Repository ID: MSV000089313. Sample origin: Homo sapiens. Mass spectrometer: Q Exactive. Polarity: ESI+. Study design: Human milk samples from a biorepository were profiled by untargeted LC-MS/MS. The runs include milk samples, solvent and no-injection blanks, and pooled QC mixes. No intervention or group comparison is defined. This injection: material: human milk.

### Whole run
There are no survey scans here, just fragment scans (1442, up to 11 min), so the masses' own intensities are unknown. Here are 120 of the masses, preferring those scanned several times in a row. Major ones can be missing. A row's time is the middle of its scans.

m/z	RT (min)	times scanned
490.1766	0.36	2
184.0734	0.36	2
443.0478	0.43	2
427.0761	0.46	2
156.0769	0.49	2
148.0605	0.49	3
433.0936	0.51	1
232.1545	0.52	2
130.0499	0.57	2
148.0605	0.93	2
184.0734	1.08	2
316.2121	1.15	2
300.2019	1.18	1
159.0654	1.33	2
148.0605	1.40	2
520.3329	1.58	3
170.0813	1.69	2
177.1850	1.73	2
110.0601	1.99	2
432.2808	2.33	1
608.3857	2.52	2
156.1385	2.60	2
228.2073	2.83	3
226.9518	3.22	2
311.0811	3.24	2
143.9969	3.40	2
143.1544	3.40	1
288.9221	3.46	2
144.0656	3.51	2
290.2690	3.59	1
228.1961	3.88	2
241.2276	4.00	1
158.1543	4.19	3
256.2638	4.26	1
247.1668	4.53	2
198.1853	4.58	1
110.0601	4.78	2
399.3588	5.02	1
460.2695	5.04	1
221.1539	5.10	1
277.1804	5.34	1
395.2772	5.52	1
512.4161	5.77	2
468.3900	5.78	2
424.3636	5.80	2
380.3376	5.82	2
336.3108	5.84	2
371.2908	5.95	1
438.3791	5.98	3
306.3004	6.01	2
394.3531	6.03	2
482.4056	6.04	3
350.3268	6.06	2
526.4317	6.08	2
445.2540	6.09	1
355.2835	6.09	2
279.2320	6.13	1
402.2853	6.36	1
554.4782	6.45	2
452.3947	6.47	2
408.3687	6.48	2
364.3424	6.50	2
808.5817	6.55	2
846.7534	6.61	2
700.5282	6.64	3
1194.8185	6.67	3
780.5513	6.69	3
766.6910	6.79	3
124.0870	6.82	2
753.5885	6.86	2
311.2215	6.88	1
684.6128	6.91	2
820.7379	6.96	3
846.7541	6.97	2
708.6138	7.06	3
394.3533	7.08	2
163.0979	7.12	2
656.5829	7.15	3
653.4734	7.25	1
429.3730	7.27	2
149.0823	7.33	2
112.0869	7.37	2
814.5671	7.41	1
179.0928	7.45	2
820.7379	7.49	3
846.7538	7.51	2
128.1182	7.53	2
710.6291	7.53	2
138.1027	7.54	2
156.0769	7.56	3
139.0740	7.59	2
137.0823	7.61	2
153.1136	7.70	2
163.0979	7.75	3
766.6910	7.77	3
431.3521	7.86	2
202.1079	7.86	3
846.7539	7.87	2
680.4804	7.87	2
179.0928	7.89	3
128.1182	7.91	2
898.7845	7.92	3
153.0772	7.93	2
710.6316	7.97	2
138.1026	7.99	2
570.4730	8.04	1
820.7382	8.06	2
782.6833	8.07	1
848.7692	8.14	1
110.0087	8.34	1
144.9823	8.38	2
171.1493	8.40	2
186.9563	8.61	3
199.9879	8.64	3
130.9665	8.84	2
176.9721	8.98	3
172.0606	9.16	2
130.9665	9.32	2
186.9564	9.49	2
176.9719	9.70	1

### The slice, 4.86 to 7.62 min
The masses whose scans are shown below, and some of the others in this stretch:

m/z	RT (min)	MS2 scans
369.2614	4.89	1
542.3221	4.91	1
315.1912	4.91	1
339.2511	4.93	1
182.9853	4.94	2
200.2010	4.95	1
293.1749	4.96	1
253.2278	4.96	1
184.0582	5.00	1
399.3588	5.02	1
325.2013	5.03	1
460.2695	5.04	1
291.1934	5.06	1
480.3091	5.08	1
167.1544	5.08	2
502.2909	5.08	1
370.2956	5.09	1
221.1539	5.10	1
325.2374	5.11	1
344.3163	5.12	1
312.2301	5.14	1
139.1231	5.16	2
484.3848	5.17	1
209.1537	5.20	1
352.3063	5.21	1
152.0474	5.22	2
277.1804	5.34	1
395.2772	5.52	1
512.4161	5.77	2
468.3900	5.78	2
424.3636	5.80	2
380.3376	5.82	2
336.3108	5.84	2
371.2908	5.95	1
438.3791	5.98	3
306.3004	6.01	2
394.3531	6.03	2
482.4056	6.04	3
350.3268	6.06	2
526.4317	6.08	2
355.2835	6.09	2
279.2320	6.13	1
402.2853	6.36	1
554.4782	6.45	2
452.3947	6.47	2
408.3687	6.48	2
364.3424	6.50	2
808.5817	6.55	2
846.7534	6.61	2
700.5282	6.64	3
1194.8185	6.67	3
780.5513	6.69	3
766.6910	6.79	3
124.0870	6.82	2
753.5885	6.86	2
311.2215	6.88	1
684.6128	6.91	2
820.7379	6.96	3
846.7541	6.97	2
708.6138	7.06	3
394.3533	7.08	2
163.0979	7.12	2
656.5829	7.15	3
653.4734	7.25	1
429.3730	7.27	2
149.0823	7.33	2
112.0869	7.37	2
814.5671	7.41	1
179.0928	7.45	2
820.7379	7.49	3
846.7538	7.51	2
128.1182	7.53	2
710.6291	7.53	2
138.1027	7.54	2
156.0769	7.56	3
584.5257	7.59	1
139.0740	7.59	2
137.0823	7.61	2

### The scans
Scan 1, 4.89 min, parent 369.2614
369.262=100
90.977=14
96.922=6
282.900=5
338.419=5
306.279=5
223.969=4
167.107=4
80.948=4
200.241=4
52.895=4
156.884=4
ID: Best ion formula, uncertain: C19H38NaO5+. This ion alone may not settle the call.

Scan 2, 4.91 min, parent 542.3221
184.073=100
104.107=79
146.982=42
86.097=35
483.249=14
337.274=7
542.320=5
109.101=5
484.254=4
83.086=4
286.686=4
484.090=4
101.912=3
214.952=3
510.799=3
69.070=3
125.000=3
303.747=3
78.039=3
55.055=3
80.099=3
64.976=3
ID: Likely the lipid LPC 20:5 (C28H48NO7P, [M+H]+).
Peaks: 86.097: C5H12N+; 104.107: C5H14NO+; 109.101: C8H13+; 184.073: C5H15NO4P+; 337.274: C21H37O3+; 542.320: C28H49NO7P+ (precursor)

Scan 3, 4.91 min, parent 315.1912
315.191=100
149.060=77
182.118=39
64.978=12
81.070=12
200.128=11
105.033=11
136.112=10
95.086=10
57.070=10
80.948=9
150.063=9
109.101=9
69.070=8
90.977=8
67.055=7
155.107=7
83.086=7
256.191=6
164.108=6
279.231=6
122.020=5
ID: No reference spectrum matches. Tentative formulas, best first: C15H27N2O5+ 0.19. Low-mass fragments fit 164.108 C10H14NO+, 155.107 C9H15O2+, 136.112 C9H14N+, 109.101 C8H13+, 95.086 C7H11+, 83.086 C6H11+, 81.070 C6H9+, 69.070 C5H9+, 67.055 C5H7+, 57.070 C4H9+.

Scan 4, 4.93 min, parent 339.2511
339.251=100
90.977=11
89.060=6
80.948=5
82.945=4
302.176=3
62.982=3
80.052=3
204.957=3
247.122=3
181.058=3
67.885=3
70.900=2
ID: The ion is C18H36NaO4+. This ion alone may not settle the call.

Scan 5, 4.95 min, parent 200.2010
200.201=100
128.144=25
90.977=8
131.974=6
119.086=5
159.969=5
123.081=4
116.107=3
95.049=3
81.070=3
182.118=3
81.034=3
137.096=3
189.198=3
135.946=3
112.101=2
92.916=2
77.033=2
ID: Likely formula C12H25NO ([M+H]+, ion C12H26NO+).

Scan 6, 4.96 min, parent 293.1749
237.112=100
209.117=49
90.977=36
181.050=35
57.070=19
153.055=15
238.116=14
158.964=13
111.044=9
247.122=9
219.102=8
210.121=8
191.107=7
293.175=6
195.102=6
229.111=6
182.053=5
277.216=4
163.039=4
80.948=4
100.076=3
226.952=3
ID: Best ion formula, uncertain: C17H25O4+.
Peaks: 57.070: C4H9+; 111.044: C6H7O2+; 153.055: C8H9O3+; 163.039: C9H7O3+; 181.050: C9H9O4+; 191.107: C12H15O2+; 195.102: C11H15O3+; 209.117: C12H17O3+; 219.102: C13H15O3+; 237.112: C13H17O4+; 293.175: C17H25O4+ (precursor)

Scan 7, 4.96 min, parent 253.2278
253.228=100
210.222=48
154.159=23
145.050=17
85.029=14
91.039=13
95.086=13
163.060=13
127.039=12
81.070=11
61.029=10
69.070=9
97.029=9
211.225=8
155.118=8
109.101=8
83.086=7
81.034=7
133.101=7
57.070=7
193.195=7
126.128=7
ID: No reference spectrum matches. Formula: undetermined. Losses from the precursor: HNCO to 210.222. Low-mass fragments fit 155.118 C8H15N2O+, 154.159 C10H20N+, 126.128 C8H16N+, 109.101 C8H13+, 95.086 C7H11+, 83.086 C6H11+, 81.070 C6H9+, 81.034 C5H5O+, 69.070 C5H9+, 57.070 C4H9+.

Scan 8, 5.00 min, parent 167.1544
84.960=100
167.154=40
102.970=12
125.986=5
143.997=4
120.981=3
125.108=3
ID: Best ion formula, uncertain: C10H19N2+. May be an in-source fragment. Much of the strong signal is not assigned to this ion.

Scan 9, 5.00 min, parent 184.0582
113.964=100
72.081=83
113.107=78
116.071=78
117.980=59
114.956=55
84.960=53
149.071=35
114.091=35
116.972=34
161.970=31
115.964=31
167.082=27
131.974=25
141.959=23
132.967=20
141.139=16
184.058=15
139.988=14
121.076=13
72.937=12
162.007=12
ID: Best ion formula, uncertain: C6H11NNaO4+. Much of the strong signal is not assigned to this ion.

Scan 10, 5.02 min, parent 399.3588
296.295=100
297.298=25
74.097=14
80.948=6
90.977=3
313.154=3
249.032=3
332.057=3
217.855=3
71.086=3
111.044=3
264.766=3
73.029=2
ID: [M+H]+ of C23H46N2O3; probably pendecamaine, CCCCCCCCCCCCCCCC(=O)NCCC[N+](C)(C)CC(=O)[O-] or a near isomer. Likely class: Carboxylic acids and derivatives.
Peaks: 74.097: C4H12N+; 296.295: C19H38NO+

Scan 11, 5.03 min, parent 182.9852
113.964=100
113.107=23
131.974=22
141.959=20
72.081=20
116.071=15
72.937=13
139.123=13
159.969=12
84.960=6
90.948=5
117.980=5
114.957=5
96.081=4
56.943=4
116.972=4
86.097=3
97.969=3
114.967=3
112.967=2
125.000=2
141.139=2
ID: Reads as inorganic or metal-containing ion.

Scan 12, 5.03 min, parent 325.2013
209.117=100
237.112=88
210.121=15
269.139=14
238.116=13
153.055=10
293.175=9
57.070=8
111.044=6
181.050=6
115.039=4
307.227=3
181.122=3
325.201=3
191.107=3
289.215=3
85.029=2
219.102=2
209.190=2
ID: Likely formula C18H28O5 ([M+H]+, ion C18H29O5+).
Peaks: 57.070: C4H9+; 111.044: C6H7O2+; 153.055: C8H9O3+; 181.050: C9H9O4+; 209.117: C12H17O3+; 237.112: C13H17O4+; 269.139: C14H21O5+; 293.175: C17H25O4+; 325.201: C18H29O5+ (precursor)

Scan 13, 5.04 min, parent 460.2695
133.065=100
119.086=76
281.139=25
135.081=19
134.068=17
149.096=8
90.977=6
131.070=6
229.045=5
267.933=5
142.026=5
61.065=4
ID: Best ion formula, uncertain: C26H38NO6+.
Peaks: 119.086: C9H11+; 131.070: C6H11O3+; 133.065: C9H9O+; 135.081: C9H11O+; 149.096: C10H13O+; 281.139: C15H21O5+

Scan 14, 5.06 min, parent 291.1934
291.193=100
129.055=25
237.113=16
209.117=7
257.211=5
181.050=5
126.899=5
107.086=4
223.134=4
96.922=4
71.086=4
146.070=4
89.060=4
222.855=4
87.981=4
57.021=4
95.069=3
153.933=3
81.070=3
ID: The ion is C16H28NaO3+. This ion alone may not settle the call.

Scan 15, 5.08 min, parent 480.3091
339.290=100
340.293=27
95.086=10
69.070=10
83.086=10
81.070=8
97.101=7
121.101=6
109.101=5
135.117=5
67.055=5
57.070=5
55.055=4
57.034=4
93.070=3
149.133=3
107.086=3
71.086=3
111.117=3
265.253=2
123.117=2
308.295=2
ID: [M+H]+ of LPE 18:1, C23H46NO7P (rule-based lipid annotation).
Peaks: 57.070: C4H9+; 67.055: C5H7+; 69.070: C5H9+; 81.070: C6H9+; 83.086: C6H11+; 95.086: C7H11+; 97.101: C7H13+; 109.101: C8H13+; 121.101: C9H13+; 135.117: C10H15+; 339.290: C21H39O3+

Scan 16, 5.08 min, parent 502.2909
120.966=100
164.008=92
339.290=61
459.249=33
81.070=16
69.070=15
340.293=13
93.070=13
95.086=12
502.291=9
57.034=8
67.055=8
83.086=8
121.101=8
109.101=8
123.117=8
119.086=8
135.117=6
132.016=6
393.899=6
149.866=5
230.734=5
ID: Comes out with scan 15, and the two masses fit one molecule, C23H46NO7P, as [M+H]+ there and [M+Na]+ here. So this ion is probably C23H46NNaO7P+.
Peaks: 57.034: C3H5O+; 67.055: C5H7+; 69.070: C5H9+; 81.070: C6H9+; 83.086: C6H11+; 93.070: C7H9+; 95.086: C7H11+; 109.101: C8H13+; 119.086: C9H11+; 121.101: C9H13+; 123.117: C9H15+; 135.117: C10H15+; 164.008: C2H8NNaO4P+; 339.290: C21H39O3+; 459.249: C21H41NaO7P+; 502.291: C23H46NNaO7P+ (precursor)

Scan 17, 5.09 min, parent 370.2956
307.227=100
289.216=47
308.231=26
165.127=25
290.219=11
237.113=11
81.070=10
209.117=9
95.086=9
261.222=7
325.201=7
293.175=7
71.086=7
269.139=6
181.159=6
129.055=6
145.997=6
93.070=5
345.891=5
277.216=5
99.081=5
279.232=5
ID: Likely formula C21H36O4 ([M+NH4]+, ion C21H40NO4+).
Peaks: 71.086: C5H11+; 81.070: C6H9+; 93.070: C7H9+; 95.086: C7H11+; 99.081: C6H11O+; 129.055: C6H9O3+; 165.127: C11H17O+; 181.159: C12H21O+; 261.222: C18H29O+; 277.216: C18H29O2+; 279.232: C18H31O2+; 289.216: C19H29O2+; 307.227: C19H31O3+

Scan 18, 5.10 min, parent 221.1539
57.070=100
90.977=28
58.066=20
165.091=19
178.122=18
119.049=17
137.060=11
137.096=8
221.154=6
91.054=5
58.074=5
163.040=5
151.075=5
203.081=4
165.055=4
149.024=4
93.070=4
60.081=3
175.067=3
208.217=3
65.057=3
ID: Likely 2,6-Di-tert-butyl-1,4-benzoquinone, CC(C)(C)C1=CC(=O)C=C(C(C)(C)C)C1=O (C14H20O2, [M+H]+).
Possible structures for C14H20O2 [M+H]+ (probability): 2,6-Di-tert-butyl-1,4-benzoquinone, CC(C)(C)C1=CC(=O)C=C(C(C)(C)C)C1=O 82%; CC(C)(C)C1=CC(=O)C(C(C)(C)C)=CC1=O 7%; not listed 11%
Peaks: 57.070: C4H9+ (piece *C(C)(C)C); 91.054: C7H7+; 119.049: C8H7O+; 137.060: C8H9O2+; 137.096: C9H13O+; 151.075: C9H11O2+; 165.091: C10H13O2+ (piece *C1=CC(=O)C=C(C(C)(C)C)C1=O); 221.154: C14H21O2+ (precursor)

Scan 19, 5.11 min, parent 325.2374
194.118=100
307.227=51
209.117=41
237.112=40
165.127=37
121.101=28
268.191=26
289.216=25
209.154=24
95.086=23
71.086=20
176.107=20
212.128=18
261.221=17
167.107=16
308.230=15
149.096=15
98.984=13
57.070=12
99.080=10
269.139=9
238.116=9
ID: Best ion formula, uncertain: C19H33O4+.
Possible structures for C19H32O4 [M+H]+ (probability): Lichesterinic acid, CCCCCCCCCCCCCC1OC(=O)C(C)=C1C(=O)O 14%; 5-butanoyl-2-decyl-4-hydroxy-2,3-dihydropyran-6-one, CCCCCCCCCCC1CC(O)=C(C(=O)CCC)C(=O)O1 4%; not listed 82%
Peaks: 57.070: C4H9+; 71.086: C5H11+; 95.086: C7H11+; 99.080: C6H11O+; 121.101: C9H13+; 149.096: C10H13O+; 165.127: C11H17O+; 167.107: C10H15O2+; 209.117: C12H17O3+; 209.154: C13H21O2+; 261.221: C18H29O+; 289.216: C19H29O2+; 307.227: C19H31O3+

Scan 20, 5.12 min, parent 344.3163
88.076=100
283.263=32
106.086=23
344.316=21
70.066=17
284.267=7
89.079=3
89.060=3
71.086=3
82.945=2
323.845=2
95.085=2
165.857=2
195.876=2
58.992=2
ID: Tentatively N,N-bis(2-hydroxyethyl)hexadecanamide, CCCCCCCCCCCCCCCC(=O)N(CCO)CCO or a related isomer (C20H41NO3, [M+H]+). Likely class: Fatty Acyls.
Peaks: 70.066: C4H8N+; 88.076: C4H10NO+; 106.086: C4H12NO2+; 283.263: C18H35O2+; 344.316: C20H42NO3+ (precursor)

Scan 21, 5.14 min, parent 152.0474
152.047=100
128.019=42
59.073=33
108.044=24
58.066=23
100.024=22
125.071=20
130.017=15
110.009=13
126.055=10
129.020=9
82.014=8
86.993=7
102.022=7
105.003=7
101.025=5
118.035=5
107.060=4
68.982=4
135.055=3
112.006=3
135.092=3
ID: The ion is C6H11KNO+. This ion alone may not settle the call.

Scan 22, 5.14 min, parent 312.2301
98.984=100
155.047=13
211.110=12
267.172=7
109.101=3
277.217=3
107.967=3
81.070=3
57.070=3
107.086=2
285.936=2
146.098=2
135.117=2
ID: Best ion formula, uncertain: C14H35NO4P+. Likely class: Organic phosphoric acids and derivatives.
Possible structures for C14H31O4P [M+NH4]+ (probability): dibutyl hexyl phosphate, CCCCCCOP(=O)(OCCCC)OCCCC 11%; butyl ethyl octyl phosphate, CCCCCCCCOP(=O)(OCC)OCCCC 4%; not listed 85%
Peaks: 98.984: H4O4P+; 155.047: C4H12O4P+; 211.110: C8H20O4P+; 267.172: C12H28O4P+

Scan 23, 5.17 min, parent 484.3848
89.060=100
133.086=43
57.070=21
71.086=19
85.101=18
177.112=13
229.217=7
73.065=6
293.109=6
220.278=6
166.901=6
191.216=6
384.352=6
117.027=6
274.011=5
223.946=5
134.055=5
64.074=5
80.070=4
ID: Tentatively CCCCCCCCCCOCCOCCOCCOCCOCCOCCOCCO or a related isomer (C24H50O8, [M+NH4]+). Likely class: Organooxygen compounds.
Peaks: 57.070: C4H9+; 71.086: C5H11+; 73.065: C4H9O+; 85.101: C6H13+; 89.060: C4H9O2+; 133.086: C6H13O3+; 177.112: C8H17O4+; 229.217: C14H29O2+

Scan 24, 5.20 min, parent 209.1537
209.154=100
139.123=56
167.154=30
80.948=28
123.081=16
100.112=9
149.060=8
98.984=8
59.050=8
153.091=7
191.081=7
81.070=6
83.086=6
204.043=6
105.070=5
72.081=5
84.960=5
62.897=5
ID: Best ion formula, uncertain: C13H21O2+. A better scan would help confirm this.

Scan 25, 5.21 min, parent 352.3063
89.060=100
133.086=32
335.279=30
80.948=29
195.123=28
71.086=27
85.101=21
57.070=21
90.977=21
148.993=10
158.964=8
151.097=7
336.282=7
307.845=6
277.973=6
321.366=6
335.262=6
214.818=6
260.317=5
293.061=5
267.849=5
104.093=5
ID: Tentatively 2-[2-[2-(2-decoxyethoxy)ethoxy]ethoxy]ethanol, CCCCCCCCCCOCCOCCOCCOCCO or a related isomer (C18H38O5, [M+NH4]+). Likely class: Organooxygen compounds.
Peaks: 57.070: C4H9+; 71.086: C5H11+; 85.101: C6H13+; 151.097: C6H15O4+; 195.123: C8H19O5+; 335.279: C18H39O5+

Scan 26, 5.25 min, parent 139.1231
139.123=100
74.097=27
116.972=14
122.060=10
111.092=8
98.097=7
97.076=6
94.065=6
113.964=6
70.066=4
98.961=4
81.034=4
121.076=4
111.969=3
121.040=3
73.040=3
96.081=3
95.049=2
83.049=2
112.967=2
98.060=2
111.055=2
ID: Best ion formula, uncertain: C8H15N2+.
Peaks: 70.066: C4H8N+; 74.097: C4H12N+; 94.065: C6H8N+; 96.081: C6H10N+; 97.076: C5H9N2+; 98.097: C6H12N+; 111.092: C6H11N2+; 139.123: C8H15N2+ (precursor)

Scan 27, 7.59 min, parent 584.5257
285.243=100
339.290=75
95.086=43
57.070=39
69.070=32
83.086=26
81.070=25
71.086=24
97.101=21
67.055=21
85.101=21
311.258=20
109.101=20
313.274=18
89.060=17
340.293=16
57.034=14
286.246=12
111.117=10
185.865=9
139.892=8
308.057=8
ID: Likely formula C35H66O5 ([M+NH4]+, ion C35H70NO5+). Likely class: Glycerolipids.
Peaks: 57.034: C3H5O+; 57.070: C4H9+; 67.055: C5H7+; 69.070: C5H9+; 71.086: C5H11+; 81.070: C6H9+; 83.086: C6H11+; 85.101: C6H13+; 95.086: C7H11+; 97.101: C7H13+; 109.101: C8H13+; 111.117: C8H15+; 285.243: C17H33O3+; 311.258: C19H35O3+; 313.274: C19H37O3+; 339.290: C21H39O3+

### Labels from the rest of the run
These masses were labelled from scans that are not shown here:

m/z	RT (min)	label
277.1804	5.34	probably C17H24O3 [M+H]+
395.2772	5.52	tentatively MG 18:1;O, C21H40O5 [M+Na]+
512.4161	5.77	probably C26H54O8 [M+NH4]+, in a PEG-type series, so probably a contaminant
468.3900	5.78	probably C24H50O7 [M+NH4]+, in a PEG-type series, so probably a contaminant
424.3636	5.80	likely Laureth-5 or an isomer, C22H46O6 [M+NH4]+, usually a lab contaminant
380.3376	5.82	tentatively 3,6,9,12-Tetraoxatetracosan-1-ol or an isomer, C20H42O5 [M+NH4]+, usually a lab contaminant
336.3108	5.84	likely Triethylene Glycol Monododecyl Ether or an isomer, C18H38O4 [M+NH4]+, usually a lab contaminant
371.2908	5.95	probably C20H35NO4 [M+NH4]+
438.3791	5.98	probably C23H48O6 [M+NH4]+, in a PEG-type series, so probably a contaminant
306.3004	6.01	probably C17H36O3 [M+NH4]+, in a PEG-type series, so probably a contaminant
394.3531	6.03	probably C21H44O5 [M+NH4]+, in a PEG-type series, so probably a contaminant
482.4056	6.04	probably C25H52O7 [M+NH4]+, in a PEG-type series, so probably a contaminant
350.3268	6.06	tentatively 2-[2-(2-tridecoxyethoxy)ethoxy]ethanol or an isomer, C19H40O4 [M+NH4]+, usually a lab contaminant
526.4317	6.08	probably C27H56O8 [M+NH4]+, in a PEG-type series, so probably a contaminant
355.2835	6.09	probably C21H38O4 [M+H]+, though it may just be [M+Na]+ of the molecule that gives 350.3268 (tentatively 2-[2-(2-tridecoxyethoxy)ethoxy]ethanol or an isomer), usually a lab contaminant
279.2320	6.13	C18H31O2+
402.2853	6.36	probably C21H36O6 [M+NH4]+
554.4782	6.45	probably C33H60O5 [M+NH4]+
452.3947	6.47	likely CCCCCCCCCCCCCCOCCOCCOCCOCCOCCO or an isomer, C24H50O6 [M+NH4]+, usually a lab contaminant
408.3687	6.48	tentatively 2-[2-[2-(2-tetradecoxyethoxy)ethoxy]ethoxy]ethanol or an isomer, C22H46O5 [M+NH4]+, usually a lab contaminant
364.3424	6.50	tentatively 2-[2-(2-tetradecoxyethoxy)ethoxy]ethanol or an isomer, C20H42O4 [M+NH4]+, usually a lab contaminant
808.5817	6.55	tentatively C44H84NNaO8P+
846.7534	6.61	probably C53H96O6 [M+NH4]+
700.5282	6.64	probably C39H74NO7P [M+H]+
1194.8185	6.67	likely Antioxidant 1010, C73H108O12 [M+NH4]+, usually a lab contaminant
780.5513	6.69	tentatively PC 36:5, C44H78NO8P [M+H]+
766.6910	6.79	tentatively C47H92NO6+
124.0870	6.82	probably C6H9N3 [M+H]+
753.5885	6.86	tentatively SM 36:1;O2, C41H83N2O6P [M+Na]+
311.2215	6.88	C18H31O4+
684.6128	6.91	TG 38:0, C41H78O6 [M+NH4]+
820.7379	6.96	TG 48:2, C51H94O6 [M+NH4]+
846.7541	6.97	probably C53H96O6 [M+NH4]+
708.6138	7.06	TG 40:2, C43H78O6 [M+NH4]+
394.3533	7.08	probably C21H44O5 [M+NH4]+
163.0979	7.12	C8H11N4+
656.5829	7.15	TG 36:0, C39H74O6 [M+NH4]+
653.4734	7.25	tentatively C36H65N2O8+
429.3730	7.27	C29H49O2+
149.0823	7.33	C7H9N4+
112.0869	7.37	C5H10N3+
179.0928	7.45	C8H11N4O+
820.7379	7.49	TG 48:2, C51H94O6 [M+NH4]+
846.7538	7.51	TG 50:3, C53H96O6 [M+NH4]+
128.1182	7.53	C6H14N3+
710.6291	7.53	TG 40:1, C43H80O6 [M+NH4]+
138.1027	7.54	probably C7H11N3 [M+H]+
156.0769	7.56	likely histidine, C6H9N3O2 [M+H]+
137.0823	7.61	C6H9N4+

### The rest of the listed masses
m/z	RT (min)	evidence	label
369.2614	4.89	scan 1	tentatively C19H38NaO5+
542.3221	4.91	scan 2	likely LPC 20:5, C28H48NO7P [M+H]+
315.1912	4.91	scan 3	unlabelled
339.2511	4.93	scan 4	probably C18H36NaO4+
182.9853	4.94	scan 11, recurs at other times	probably an inorganic or metal-containing ion (perhaps background, or a peak's tail)
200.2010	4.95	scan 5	probably C12H25NO [M+H]+
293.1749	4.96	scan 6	tentatively C17H25O4+
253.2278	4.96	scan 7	unlabelled
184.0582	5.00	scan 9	tentatively C6H11NNaO4+ (the spectrum may be mixed)
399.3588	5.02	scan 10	likely pendecamaine or an isomer, C23H46N2O3 [M+H]+, usually a lab contaminant
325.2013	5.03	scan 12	probably C18H28O5 [M+H]+
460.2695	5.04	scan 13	tentatively C26H38NO6+
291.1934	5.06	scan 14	probably C16H28NaO3+
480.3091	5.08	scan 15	LPE 18:1, C23H46NO7P [M+H]+
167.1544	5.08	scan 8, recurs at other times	tentatively C10H19N2+ (the spectrum may be mixed) (perhaps background, or a peak's tail)
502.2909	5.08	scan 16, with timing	probably [M+Na]+ of the molecule that gives 480.3091 (LPE 18:1)
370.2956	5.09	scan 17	probably C21H36O4 [M+NH4]+
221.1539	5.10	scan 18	likely 2,6-Di-tert-butyl-1,4-benzoquinone, C14H20O2 [M+H]+, usually a lab contaminant
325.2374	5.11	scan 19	tentatively C19H33O4+
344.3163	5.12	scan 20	tentatively N,N-bis(2-hydroxyethyl)hexadecanamide or an isomer, C20H41NO3 [M+H]+, usually a lab contaminant
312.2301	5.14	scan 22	tentatively C14H35NO4P+
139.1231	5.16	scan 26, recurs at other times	tentatively C8H15N2+ (perhaps background, or a peak's tail)
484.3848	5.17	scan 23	tentatively CCCCCCCCCCOCCOCCOCCOCCOCCOCCOCCO or an isomer, C24H50O8 [M+NH4]+, usually a lab contaminant
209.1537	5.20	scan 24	tentatively C13H21O2+
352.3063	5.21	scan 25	tentatively 2-[2-[2-(2-decoxyethoxy)ethoxy]ethoxy]ethanol or an isomer, C18H38O5 [M+NH4]+, usually a lab contaminant
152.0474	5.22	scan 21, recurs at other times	probably C6H11KNO+ (perhaps background, or a peak's tail)
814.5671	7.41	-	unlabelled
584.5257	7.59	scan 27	probably C35H66O5 [M+NH4]+
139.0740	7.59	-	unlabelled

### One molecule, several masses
- At 5.08 min, 2 masses probably come from one molecule, LPE 18:1 (C23H46NO7P): 480.3091 [M+H]+ and 502.2909 [M+Na]+.